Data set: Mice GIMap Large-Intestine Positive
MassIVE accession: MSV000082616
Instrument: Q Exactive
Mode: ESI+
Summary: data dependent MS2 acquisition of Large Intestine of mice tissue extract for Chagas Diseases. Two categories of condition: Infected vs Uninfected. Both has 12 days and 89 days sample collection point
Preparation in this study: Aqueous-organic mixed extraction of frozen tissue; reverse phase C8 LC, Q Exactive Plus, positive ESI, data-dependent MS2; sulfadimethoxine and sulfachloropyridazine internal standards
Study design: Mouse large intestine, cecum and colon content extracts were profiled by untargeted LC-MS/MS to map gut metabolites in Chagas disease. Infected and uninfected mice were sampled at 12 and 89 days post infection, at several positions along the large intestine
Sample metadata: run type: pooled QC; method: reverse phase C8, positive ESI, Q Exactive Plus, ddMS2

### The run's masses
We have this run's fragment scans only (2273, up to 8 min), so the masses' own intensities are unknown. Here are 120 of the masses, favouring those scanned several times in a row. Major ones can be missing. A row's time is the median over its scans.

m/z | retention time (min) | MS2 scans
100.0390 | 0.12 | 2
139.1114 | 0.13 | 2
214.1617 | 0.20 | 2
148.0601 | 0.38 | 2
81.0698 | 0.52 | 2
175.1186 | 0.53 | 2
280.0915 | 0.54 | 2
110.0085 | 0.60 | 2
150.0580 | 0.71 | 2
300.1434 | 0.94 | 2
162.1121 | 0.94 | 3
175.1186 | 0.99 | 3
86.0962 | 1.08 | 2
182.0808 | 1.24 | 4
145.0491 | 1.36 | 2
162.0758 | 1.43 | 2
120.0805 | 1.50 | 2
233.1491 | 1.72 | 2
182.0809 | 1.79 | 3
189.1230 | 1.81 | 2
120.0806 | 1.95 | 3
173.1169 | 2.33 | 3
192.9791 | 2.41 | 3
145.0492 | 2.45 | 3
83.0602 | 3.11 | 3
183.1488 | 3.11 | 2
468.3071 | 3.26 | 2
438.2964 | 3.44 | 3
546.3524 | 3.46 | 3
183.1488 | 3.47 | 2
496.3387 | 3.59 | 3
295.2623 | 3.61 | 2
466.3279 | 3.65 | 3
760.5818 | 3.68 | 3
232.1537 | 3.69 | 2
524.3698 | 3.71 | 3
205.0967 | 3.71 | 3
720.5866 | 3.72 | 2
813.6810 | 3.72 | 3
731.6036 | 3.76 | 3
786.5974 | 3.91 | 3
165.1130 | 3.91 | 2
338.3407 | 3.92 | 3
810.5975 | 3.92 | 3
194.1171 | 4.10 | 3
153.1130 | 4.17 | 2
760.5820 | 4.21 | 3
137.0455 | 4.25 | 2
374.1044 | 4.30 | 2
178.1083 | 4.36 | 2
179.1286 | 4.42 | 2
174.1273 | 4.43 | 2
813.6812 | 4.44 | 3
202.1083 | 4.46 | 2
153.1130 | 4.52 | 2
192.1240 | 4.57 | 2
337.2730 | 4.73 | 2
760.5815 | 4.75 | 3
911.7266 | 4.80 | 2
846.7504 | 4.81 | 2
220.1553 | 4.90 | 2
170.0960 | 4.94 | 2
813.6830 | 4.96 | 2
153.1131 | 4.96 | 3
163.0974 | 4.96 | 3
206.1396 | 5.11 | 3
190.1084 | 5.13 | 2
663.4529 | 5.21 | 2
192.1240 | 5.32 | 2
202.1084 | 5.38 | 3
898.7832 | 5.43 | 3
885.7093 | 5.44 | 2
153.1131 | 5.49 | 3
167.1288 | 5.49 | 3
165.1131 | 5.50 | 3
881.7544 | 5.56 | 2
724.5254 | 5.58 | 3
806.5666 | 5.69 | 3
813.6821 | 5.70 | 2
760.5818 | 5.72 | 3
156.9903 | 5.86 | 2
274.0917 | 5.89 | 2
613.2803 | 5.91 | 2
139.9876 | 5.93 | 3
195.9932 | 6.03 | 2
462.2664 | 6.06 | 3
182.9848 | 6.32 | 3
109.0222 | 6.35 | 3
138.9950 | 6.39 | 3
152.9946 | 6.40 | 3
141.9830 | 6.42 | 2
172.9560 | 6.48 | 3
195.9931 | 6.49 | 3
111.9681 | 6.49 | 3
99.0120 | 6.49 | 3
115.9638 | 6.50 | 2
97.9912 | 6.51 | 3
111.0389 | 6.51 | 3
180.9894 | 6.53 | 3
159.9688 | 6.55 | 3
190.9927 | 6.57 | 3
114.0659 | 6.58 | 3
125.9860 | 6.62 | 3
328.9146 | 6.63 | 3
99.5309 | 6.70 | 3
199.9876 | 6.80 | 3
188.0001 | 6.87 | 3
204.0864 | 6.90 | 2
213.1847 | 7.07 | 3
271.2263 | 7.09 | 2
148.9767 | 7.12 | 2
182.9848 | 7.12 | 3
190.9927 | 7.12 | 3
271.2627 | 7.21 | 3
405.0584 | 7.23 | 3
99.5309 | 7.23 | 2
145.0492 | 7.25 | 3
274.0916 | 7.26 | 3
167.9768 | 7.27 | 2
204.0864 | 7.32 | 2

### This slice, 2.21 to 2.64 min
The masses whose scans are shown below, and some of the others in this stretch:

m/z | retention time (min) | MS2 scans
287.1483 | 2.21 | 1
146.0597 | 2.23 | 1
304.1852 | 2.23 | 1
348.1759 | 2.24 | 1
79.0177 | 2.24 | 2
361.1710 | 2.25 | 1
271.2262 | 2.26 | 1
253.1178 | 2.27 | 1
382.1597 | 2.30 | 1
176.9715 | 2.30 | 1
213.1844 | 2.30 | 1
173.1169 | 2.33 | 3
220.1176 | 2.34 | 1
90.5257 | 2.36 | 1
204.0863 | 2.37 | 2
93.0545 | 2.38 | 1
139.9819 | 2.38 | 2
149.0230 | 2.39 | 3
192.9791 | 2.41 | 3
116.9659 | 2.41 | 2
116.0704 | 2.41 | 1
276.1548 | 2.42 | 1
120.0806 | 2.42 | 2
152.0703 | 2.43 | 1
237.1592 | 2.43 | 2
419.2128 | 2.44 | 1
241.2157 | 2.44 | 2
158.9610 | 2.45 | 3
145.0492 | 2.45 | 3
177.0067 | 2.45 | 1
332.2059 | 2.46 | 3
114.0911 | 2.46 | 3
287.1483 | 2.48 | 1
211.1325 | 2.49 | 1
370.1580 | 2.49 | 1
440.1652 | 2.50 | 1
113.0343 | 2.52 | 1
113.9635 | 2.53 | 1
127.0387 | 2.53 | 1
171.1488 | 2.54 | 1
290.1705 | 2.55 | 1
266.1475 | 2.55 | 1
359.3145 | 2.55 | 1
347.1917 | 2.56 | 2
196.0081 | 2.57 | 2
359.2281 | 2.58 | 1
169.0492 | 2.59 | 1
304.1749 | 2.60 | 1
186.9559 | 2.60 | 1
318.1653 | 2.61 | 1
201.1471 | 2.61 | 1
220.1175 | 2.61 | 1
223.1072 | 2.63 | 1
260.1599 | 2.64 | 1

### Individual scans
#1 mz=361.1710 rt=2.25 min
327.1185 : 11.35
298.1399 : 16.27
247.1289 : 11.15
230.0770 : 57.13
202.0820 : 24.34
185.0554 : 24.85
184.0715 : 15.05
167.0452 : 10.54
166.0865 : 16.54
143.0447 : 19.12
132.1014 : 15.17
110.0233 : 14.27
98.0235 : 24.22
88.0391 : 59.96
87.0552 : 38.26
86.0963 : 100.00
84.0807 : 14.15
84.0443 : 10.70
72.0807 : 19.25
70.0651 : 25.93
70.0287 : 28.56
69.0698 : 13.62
C14H25N4O7+; most likely C14H24N4O7 as [M+H]+. No structure assigned. (p = 1.00).
Peak assignments:
  298.1399 C13H20N3O5+ loss of CH5NO2
  247.1289 C10H19N2O5+ loss of C4H6N2O2
  230.0770 C8H12N3O5+ loss of C6H13NO2
  202.0820 C7H12N3O4+ loss of C7H13NO3
  185.0554 C7H9N2O4+ loss of C7H16N2O3
  184.0715 C7H10N3O3+ loss of C7H15NO4
  167.0452 C7H7N2O3+ loss of C7H18N2O4
  166.0865 C9H12NO2+ loss of C5H13N3O5
  143.0447 C5H7N2O3+
  132.1014 C6H14NO2+
  110.0233 C5H4NO2+
  98.0235 C4H4NO2+
  88.0391 C3H6NO2+
  87.0552 C3H7N2O+
  86.0963 C5H12N+
  84.0807 C5H10N+
  84.0443 C4H6NO+
  72.0807 C4H10N+
  70.0651 C4H8N+
  70.0287 C3H4NO+
  69.0698 C5H9+

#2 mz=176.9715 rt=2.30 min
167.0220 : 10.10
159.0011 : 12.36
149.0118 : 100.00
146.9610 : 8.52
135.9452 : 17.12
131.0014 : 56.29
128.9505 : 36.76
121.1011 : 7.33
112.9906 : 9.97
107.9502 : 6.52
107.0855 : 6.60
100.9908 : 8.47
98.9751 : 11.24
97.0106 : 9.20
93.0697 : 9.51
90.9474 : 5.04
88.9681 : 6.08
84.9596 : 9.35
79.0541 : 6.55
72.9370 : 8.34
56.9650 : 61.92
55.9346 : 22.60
Reads as inorganic or metal-containing ion. (p = 0.80)

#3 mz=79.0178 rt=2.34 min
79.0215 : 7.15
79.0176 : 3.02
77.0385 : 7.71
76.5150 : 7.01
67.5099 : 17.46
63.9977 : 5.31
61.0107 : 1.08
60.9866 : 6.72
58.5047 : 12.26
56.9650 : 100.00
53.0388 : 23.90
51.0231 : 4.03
Ion formula C5H3O+; adduct and structure open. Possibly formed in the source. Much of the strong signal is not assigned to this ion.

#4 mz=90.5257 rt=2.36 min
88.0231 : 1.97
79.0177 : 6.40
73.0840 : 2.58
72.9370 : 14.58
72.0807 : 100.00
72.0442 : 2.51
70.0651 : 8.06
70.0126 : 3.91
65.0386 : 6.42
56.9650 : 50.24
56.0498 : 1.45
No annotation.

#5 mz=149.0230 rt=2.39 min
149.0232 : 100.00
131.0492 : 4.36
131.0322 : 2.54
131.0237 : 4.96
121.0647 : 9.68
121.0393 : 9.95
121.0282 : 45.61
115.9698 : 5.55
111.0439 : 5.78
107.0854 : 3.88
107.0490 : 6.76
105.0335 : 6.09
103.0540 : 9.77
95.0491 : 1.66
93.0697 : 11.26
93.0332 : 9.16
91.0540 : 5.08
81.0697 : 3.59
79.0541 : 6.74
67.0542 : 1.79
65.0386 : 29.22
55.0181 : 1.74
Ion formula C8H5O3+; adduct and structure open. (p = 1.00).
Peak assignments:
  149.0232 C8H5O3+ (precursor)
  121.0282 C7H5O2+ loss of CO
  105.0335 C7H5O+ loss of CO2
  93.0332 C6H5O+ loss of C2O2
  65.0386 C5H5+ loss of C3O3

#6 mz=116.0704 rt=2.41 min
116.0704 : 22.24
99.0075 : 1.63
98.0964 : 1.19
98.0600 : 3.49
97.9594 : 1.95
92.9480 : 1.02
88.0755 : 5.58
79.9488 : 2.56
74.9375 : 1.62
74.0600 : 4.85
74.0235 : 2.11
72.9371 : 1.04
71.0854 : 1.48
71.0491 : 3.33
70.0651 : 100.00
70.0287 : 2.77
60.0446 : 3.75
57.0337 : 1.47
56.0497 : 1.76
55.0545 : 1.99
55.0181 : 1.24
Likely Proline, O=C(O)C1CCCN1 (C5H9NO2, [M+H]+). (p = 0.79).
Chance of each structure for C5H9NO2 [M+H]+:
  Proline, O=C(O)C1CCCN1 79%
  none of these 21%
Peak assignments:
  116.0704 C5H10NO2+ (precursor)
  88.0755 C4H10NO+ loss of CO
  74.0600 C3H8NO+ loss of C2H2O
  70.0651 C4H8N+ pyrrolinium (proline/pyrrolidine immonium)

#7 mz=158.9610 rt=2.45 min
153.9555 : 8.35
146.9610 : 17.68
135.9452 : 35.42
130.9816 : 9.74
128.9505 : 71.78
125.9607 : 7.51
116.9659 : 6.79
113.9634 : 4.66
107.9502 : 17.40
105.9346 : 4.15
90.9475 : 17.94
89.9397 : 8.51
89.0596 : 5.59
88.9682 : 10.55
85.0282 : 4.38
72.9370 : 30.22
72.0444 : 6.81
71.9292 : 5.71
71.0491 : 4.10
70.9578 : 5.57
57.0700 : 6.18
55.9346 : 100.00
Reads as iron adduct ion (FeC3H5NO3+). (p = 0.97)

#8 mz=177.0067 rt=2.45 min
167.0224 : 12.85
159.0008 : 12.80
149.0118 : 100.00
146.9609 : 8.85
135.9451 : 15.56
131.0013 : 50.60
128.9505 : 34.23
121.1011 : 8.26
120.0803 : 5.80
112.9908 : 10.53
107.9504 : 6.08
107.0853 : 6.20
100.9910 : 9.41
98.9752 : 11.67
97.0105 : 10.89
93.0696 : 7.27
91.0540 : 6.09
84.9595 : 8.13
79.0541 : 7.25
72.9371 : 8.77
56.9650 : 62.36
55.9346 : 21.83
Reads as inorganic or metal-containing ion. (p = 0.80)

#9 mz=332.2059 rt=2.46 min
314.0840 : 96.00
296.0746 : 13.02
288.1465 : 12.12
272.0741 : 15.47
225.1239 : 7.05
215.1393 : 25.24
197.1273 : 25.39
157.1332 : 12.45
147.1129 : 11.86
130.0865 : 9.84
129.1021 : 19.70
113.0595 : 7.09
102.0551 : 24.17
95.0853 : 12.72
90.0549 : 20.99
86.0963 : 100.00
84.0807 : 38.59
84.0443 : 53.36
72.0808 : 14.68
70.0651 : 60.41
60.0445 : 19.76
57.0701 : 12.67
C16H30NO6+; most likely C16H29NO6 as [M+H]+. No structure assigned. (p = 0.80).
Chance of each structure for C16H29NO6 [M+H]+:
  3-hydroxyundecanoyl glutamic acid, CCCCCCCCC(O)CC(=O)NC(CCC(=O)O)C(=O)O (in silico) 16%
  none of these 84%
Peak assignments:
  130.0865 C6H12NO2+
  113.0595 C6H9O2+
  102.0551 C4H8NO2+
  95.0853 C7H11+
  90.0549 C3H8NO2+
  86.0963 C5H12N+
  84.0807 C5H10N+
  84.0443 C4H6NO+
  72.0808 C4H10N+
  70.0651 C4H8N+
  60.0445 C2H6NO+
  57.0701 C4H9+

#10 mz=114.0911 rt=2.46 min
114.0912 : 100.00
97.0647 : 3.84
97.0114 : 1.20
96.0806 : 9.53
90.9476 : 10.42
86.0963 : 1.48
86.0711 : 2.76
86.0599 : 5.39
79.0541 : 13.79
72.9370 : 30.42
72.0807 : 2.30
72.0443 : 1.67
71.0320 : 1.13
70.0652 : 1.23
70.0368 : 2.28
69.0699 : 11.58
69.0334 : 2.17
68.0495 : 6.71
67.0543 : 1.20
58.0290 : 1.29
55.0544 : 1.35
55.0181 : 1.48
C6H12NO+; most likely C6H11NO as [M+H]+. No structure assigned. (p = 0.71).
Chance of each structure for C6H11NO [M+H]+:
  Caprolactam, OC1=NCCCCC1 21%
  cyclopentanecarboxamide, NC(=O)C1CCCC1 3%
  2-hydroxyhexanenitrile, CCCCC(O)C#N 3%
  none of these 73%
Peak assignments:
  114.0912 C6H12NO+ (precursor)
  97.0647 C6H9O+ loss of NH3
  96.0806 C6H10N+ loss of H2O
  86.0963 C5H12N+ loss of CO
  86.0599 C4H8NO+ loss of C2H4
  79.0541 C6H7+ loss of H2O + NH3
  72.0807 C4H10N+ loss of C2H2O
  72.0443 C3H6NO+ loss of C3H6
  70.0652 C4H8N+ loss of C2H4O
  69.0699 C5H9+ loss of CH3NO
  69.0334 C4H5O+ loss of C2H7N
  68.0495 C4H6N+ loss of C2H6O
  58.0290 C2H4NO+ loss of C4H8
  55.0544 C4H7+ loss of C2H5NO
  55.0181 C3H3O+ loss of C3H9N

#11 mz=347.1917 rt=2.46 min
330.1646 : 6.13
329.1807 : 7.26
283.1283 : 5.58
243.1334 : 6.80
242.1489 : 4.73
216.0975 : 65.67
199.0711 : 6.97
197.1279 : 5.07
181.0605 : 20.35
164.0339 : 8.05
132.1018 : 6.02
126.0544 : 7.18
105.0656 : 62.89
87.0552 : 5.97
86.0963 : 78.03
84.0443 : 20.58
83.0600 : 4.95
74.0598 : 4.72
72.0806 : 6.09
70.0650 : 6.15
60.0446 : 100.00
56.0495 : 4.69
Tentatively Ser-Gln-Ile, CCC(C)C(NC(=O)C(CCC(N)=O)NC(=O)C(N)CO)C(=O)O or a related isomer (C14H26N4O6, [M+H]+). (p = 0.52).
Chance of each structure for C14H26N4O6 [M+H]+:
  Ser-Gln-Ile, CCC(C)C(NC(=O)C(CCC(N)=O)NC(=O)C(N)CO)C(=O)O 13%
  Ser-Gln-Leu, CC(C)CC(NC(=O)C(CCC(N)=O)NC(=O)C(N)CO)C(=O)O 10%
  none of these 77%
Peak assignments:
  330.1646 C14H24N3O6+ loss of NH3
  329.1807 C14H25N4O5+ loss of H2O
  283.1283 C13H19N2O5+
  243.1334 C11H19N2O4+ loss of C3H8N2O2
  242.1489 C11H20N3O3+ loss of C3H7NO3
  216.0975 C8H14N3O4+ loss of C6H13NO2
  199.0711 C8H11N2O4+ loss of C6H16N2O2
  197.1279 C10H17N2O2+ loss of C4H10N2O4
  181.0605 C8H9N2O3+
  164.0339 C8H6NO3+
  132.1018 C6H14NO2+
  126.0544 C6H8NO2+
  105.0656 C3H9N2O2+
  87.0552 C3H7N2O+
  86.0963 C5H12N+
  84.0443 C4H6NO+
  83.0600 C4H7N2+
  74.0598 C3H8NO+
  72.0806 C4H10N+
  70.0650 C4H8N+
  60.0446 C2H6NO+
  56.0495 C3H6N+

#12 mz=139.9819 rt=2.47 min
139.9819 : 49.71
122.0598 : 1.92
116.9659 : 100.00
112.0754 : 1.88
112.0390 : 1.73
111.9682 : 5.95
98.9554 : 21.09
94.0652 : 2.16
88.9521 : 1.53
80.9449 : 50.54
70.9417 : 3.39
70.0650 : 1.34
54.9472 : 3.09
Reads as inorganic or metal-containing ion. (p = 0.80)

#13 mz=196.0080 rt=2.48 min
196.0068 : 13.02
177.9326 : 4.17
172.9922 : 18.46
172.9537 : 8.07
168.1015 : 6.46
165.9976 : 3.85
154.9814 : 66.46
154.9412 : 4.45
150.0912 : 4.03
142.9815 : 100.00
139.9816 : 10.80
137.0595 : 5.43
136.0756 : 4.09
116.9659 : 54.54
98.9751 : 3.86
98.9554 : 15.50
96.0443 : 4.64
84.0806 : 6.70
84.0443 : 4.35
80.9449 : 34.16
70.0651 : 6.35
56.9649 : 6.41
Reads as inorganic or metal-containing ion. (p = 0.80)

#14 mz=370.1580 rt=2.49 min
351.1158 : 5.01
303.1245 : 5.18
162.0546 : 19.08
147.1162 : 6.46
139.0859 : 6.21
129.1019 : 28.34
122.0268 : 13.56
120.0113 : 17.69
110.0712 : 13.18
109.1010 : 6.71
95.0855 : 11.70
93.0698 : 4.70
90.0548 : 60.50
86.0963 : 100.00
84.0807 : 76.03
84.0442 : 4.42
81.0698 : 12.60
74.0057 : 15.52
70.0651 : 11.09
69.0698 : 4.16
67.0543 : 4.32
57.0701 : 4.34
Small ions: 147.1162 C11H15+, 139.0859 C7H11N2O+, 129.1019 C6H13N2O+, 110.0712 C5H8N3+, 109.1010 C8H13+, 95.0855 C7H11+, 90.0548 C3H8NO2+, 86.0963 C5H12N+, 84.0807 C5H10N+, 81.0698 C6H9+, 70.0651 C4H8N+. Possible markers: 86.0963 (leucine or isoleucine immonium), 84.0807 (lysine or pipecolate immonium). Formula candidates: C20H24N3O2S+, score 0.31.

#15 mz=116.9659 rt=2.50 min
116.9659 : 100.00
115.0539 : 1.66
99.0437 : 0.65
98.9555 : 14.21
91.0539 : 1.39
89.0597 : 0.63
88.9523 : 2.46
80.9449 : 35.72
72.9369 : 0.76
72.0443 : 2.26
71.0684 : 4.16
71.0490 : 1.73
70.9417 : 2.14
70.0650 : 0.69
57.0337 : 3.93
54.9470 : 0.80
Neutral losses: H2O to 98.9555, 2 H2O to 80.9449.

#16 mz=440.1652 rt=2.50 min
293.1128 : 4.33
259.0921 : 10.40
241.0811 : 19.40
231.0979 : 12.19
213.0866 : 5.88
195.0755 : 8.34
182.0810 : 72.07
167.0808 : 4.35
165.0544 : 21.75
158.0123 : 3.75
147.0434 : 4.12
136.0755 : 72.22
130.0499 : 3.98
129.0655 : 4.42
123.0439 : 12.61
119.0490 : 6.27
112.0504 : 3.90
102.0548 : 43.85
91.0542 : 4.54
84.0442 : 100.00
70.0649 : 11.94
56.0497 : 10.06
C19H26N3O9+; most likely C19H25N3O9 as [M+H]+. No structure assigned. (p = 0.92). Likely class: Carboxylic acids and derivatives.
Chance of each structure for C19H25N3O9 [M+H]+:
  NC(CCC(=O)NC(CCC(=O)NC(Cc1ccc(O)cc1)C(=O)O)C(=O)O)C(=O)O (in silico) 15%
  NC(CCC(=O)NC(CCC(=O)O)C(=O)NC(Cc1ccc(O)cc1)C(=O)O)C(=O)O (in silico) 3%
  none of these 82%
Peak assignments:
  293.1128 C14H17N2O5+ loss of C5H9NO4
  259.0921 C10H15N2O6+ loss of C9H11NO3
  241.0811 C10H13N2O5+ loss of C9H13NO4
  231.0979 C9H15N2O5+
  213.0866 C9H13N2O4+
  195.0755 C9H11N2O3+
  182.0810 C9H12NO3+
  167.0808 C8H11N2O2+
  165.0544 C9H9O3+
  147.0434 C9H7O2+
  136.0755 C8H10NO+
  129.0655 C5H9N2O2+
  123.0439 C7H7O2+
  119.0490 C8H7O+
  102.0548 C4H8NO2+
  91.0542 C7H7+
  84.0442 C4H6NO+
  70.0649 C4H8N+
  56.0497 C3H6N+

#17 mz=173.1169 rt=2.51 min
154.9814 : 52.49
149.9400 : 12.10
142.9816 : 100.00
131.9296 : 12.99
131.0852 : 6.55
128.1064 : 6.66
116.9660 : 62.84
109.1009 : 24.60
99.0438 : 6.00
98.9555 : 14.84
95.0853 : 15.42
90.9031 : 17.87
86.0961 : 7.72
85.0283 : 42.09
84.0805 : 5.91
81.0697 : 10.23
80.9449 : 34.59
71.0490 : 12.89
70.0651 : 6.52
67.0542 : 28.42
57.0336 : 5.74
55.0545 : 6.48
C9H17O3+; most likely C9H16O3 as [M+H]+. No structure assigned. Much of the strong signal is not assigned to this ion.

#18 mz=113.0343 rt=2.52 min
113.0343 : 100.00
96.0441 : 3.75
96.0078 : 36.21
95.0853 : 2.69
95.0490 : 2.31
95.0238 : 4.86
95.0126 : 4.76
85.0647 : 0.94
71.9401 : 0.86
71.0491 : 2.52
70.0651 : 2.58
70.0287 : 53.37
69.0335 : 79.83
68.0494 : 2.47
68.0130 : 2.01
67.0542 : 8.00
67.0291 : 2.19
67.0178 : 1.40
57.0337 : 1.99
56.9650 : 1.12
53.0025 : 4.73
Ion formula C4H5N2O2+; adduct and structure open. (p = 1.00).
Peak assignments:
  113.0343 C4H5N2O2+ (precursor)
  96.0078 C4H2NO2+ loss of NH3
  95.0238 C4H3N2O+ loss of H2O
  70.0287 C3H4NO+ loss of HNCO
  53.0025 C3HO+ loss of CH4N2O

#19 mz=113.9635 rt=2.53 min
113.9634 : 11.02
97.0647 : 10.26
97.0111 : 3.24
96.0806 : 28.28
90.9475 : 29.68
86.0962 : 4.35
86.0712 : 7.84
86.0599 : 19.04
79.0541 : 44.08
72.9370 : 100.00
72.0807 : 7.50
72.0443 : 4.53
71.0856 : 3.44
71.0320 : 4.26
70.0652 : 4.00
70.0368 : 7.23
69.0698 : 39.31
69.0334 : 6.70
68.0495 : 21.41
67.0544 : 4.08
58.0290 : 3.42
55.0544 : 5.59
Reads as iron adduct ion (FeC2H4NO+). (p = 0.97)

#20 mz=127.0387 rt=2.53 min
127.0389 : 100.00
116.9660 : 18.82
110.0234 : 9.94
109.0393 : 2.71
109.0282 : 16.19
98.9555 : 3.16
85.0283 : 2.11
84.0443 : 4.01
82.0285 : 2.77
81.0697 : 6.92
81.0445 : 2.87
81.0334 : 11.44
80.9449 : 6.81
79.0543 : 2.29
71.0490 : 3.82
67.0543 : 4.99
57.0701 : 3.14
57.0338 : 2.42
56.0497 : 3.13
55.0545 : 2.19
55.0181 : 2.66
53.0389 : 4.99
Ion formula C6H7O3+; adduct and structure open.

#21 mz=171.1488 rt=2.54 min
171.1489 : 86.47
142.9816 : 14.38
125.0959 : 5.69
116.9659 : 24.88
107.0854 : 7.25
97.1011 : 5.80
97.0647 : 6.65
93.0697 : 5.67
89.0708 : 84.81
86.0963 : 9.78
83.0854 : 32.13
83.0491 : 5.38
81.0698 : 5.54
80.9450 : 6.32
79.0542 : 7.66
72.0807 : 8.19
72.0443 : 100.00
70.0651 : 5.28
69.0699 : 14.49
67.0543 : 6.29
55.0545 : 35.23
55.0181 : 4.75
C9H19N2O+; most likely C9H18N2O as [M+H]+. No structure assigned. (p = 0.89).
Chance of each structure for C9H18N2O [M+H]+:
  3-Cyclohexyl-1,1-dimethylurea, CN(C)C(=O)NC1CCCCC1 22%
  none of these 78%
Peak assignments:
  171.1489 C9H19N2O+ (precursor)
  125.0959 C8H13O+ loss of CH6N2
  107.0854 C8H11+
  97.1011 C7H13+ loss of C2H6N2O
  97.0647 C6H9O+ loss of C3H10N2
  93.0697 C7H9+
  89.0708 C3H9N2O+ loss of C6H10
  86.0963 C5H12N+ loss of C4H7NO
  83.0854 C6H11+ loss of C3H8N2O
  83.0491 C5H7O+ loss of C4H12N2
  81.0698 C6H9+ loss of C3H10N2O
  79.0542 C6H7+
  72.0807 C4H10N+ loss of C5H9NO
  72.0443 C3H6NO+ loss of C6H13N
  70.0651 C4H8N+ loss of C5H11NO
  69.0699 C5H9+ loss of C4H10N2O
  67.0543 C5H7+ loss of C4H12N2O
  55.0545 C4H7+ loss of C5H12N2O
  55.0181 C3H3O+ loss of C6H16N2

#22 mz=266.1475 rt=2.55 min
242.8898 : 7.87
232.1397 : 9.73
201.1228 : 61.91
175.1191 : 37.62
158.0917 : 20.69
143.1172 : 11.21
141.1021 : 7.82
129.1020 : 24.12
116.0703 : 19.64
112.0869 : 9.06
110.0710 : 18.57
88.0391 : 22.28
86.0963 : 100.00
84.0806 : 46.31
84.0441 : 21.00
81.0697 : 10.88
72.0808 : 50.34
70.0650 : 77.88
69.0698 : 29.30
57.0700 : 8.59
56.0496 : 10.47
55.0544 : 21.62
Small ions: 158.0917 C6H12N3O2+, 143.1172 C7H15N2O+, 141.1021 C7H13N2O+, 129.1020 C6H13N2O+, 116.0703 C5H10NO2+, 112.0869 C5H10N3+, 110.0710 C5H8N3+, 88.0391 C3H6NO2+, 86.0963 C5H12N+, 84.0806 C5H10N+, 84.0441 C4H6NO+, 81.0697 C6H9+, 72.0808 C4H10N+, 70.0650 C4H8N+, 69.0698 C5H9+, 57.0700 C4H9+, 56.0496 C3H6N+, 55.0544 C4H7+. Possible markers: 110.0710 (histidine immonium), 86.0963 (leucine or isoleucine immonium), 84.0806 (lysine or pipecolate immonium).

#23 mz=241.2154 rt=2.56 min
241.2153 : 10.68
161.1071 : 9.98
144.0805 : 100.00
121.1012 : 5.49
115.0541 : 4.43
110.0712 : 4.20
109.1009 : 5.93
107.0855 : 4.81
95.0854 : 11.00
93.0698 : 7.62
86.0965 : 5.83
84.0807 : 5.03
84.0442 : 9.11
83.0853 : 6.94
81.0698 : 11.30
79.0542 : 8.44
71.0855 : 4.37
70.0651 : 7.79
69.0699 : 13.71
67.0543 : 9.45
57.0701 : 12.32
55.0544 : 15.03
Ion formula C15H29O2+; adduct and structure open. Much of the strong signal is not assigned to this ion.

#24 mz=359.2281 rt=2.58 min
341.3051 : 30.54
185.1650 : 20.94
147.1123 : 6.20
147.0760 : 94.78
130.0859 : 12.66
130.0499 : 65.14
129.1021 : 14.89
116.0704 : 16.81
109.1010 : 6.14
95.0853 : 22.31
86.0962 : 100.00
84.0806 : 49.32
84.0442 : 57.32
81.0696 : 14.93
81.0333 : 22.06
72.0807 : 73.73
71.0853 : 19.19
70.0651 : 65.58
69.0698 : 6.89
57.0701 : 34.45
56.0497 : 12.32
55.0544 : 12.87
Tentatively Leu-Val-Gln, CC(C)CC(N)C(=O)NC(C(=O)NC(CCC(N)=O)C(=O)O)C(C)C or a related isomer (C16H30N4O5, [M+H]+). (p = 0.51).
Peak assignments:
  185.1650 C10H21N2O+ loss of C6H10N2O4
  147.1123 C6H15N2O2+
  147.0760 C5H11N2O3+
  130.0859 C6H12NO2+
  130.0499 C5H8NO3+
  129.1021 C6H13N2O+
  116.0704 C5H10NO2+
  109.1010 C8H13+
  95.0853 C7H11+
  86.0962 C5H12N+
  84.0806 C5H10N+
  84.0442 C4H6NO+
  81.0696 C6H9+
  81.0333 C5H5O+
  72.0807 C4H10N+
  71.0853 C5H11+
  70.0651 C4H8N+
  69.0698 C5H9+
  57.0701 C4H9+
  56.0497 C3H6N+
  55.0544 C4H7+

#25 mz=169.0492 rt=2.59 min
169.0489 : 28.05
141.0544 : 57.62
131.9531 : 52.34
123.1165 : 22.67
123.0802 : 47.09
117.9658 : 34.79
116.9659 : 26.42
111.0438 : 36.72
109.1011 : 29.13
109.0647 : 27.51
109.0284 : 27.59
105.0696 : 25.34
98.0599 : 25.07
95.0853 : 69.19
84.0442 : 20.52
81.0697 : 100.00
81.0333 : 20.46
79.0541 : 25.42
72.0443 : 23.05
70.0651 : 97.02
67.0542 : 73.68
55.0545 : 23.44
Neutral losses: CO to 141.0544, C2H4O2 to 109.0284. Small ions: 141.0544 C7H9O3+, 111.0438 C6H7O2+, 109.0647 C7H9O+, 109.0284 C6H5O2+, 81.0697 C6H9+, 81.0333 C5H5O+, 79.0541 C6H7+, 67.0542 C5H7+, 55.0545 C4H7+.

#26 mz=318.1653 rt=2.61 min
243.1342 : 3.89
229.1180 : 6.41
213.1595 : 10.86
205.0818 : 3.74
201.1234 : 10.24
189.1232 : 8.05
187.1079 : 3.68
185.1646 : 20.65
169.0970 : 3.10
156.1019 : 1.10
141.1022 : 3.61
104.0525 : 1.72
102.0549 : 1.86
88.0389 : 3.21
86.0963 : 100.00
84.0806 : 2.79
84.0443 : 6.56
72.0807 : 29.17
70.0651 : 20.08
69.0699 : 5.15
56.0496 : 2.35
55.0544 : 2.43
Tentatively Ile-Asp-Ala, CCC(C)C(N)C(=O)NC(CC(=O)O)C(=O)NC(C)C(=O)O or a related isomer (C13H23N3O6, [M+H]+). (p = 0.52). Likely class: Polypeptides.
Chance of each structure for C13H23N3O6 [M+H]+:
  Ile-Asp-Ala, CCC(C)C(N)C(=O)NC(CC(=O)O)C(=O)NC(C)C(=O)O 43%
  Leu-Asp-Ala, CC(C)CC(N)C(=O)NC(CC(=O)O)C(=O)NC(C)C(=O)O 9%
  none of these 48%
Peak assignments:
  229.1180 C10H17N2O4+ loss of C3H7NO2
  213.1595 C11H21N2O2+ loss of C2H3NO4
  201.1234 C9H17N2O3+ loss of C4H7NO3
  189.1232 C8H17N2O3+ loss of C5H7NO3
  185.1646 C10H21N2O+ loss of C3H3NO5
  86.0963 C5H12N+
  84.0443 C4H6NO+
  72.0807 C4H10N+
  70.0651 C4H8N+
  69.0699 C5H9+

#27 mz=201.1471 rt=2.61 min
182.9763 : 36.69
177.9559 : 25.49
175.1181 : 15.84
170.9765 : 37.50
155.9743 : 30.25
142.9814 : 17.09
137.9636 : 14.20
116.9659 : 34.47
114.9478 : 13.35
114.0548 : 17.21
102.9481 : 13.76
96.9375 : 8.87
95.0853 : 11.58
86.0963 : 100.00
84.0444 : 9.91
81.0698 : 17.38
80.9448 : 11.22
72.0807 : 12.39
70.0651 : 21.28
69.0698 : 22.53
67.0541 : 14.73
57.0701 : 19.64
Small ions: 95.0853 C7H11+, 81.0698 C6H9+, 69.0698 C5H9+, 67.0541 C5H7+, 57.0701 C4H9+.

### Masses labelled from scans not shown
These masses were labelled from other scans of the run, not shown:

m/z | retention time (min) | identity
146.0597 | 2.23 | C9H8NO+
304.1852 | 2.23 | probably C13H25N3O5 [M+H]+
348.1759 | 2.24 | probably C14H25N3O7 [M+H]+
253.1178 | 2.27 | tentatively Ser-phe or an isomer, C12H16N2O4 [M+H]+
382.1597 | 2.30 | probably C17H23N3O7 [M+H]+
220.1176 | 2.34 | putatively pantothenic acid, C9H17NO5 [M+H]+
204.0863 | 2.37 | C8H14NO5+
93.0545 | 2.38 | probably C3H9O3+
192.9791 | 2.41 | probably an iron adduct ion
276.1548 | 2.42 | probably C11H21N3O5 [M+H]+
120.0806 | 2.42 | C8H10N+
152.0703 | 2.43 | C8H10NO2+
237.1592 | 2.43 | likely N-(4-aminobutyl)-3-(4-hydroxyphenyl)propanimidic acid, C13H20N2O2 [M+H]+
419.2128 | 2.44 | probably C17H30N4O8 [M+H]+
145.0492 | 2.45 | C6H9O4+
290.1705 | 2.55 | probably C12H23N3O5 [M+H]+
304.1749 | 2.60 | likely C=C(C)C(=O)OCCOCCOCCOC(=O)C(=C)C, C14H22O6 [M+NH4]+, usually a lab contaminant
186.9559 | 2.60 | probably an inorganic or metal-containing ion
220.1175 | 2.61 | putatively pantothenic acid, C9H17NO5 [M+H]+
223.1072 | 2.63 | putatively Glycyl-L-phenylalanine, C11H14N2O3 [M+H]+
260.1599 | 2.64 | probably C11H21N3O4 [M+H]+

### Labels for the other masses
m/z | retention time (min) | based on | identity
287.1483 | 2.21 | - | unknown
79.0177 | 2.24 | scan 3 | probably C5H3O+ (the spectrum may be mixed)
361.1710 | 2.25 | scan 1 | probably C14H24N4O7 [M+H]+
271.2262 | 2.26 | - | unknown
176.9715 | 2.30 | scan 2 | probably an inorganic or metal-containing ion
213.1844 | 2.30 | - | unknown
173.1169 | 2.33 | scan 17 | probably C9H16O3 [M+H]+ (the spectrum may be mixed)
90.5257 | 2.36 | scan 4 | unknown
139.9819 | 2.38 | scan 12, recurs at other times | probably an inorganic or metal-containing ion (perhaps background, or a peak's tail)
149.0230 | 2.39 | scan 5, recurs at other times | C8H5O3+ (perhaps background, or a peak's tail)
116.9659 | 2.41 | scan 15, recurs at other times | unknown (perhaps background, or a peak's tail)
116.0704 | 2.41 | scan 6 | likely Proline, C5H9NO2 [M+H]+
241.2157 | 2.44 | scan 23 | probably C15H29O2+ (the spectrum may be mixed)
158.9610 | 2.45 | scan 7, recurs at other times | probably an iron adduct ion (perhaps background, or a peak's tail)
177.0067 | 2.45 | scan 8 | probably an inorganic or metal-containing ion
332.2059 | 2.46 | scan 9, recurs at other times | probably C16H29NO6 [M+H]+ (perhaps background, or a peak's tail)
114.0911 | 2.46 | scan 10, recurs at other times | probably C6H11NO [M+H]+ (perhaps background, or a peak's tail)
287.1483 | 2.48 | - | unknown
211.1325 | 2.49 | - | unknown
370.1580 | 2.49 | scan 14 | unknown
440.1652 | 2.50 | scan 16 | probably C19H25N3O9 [M+H]+
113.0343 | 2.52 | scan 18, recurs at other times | C4H5N2O2+ (perhaps background, or a peak's tail)
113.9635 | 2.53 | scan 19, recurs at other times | probably an iron adduct ion (perhaps background, or a peak's tail)
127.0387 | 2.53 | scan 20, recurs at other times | probably C6H7O3+ (perhaps background, or a peak's tail)
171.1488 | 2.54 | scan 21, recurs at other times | probably C9H18N2O [M+H]+ (perhaps background, or a peak's tail)
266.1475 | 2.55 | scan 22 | unknown
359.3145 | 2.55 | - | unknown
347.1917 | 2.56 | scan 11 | tentatively Ser-Gln-Ile or an isomer, C14H26N4O6 [M+H]+
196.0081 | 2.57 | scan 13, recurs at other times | probably an inorganic or metal-containing ion (perhaps background, or a peak's tail)
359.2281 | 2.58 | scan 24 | tentatively Leu-Val-Gln or an isomer, C16H30N4O5 [M+H]+
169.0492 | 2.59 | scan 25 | unknown
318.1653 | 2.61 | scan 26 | tentatively Ile-Asp-Ala or an isomer, C13H23N3O6 [M+H]+
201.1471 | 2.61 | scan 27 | unknown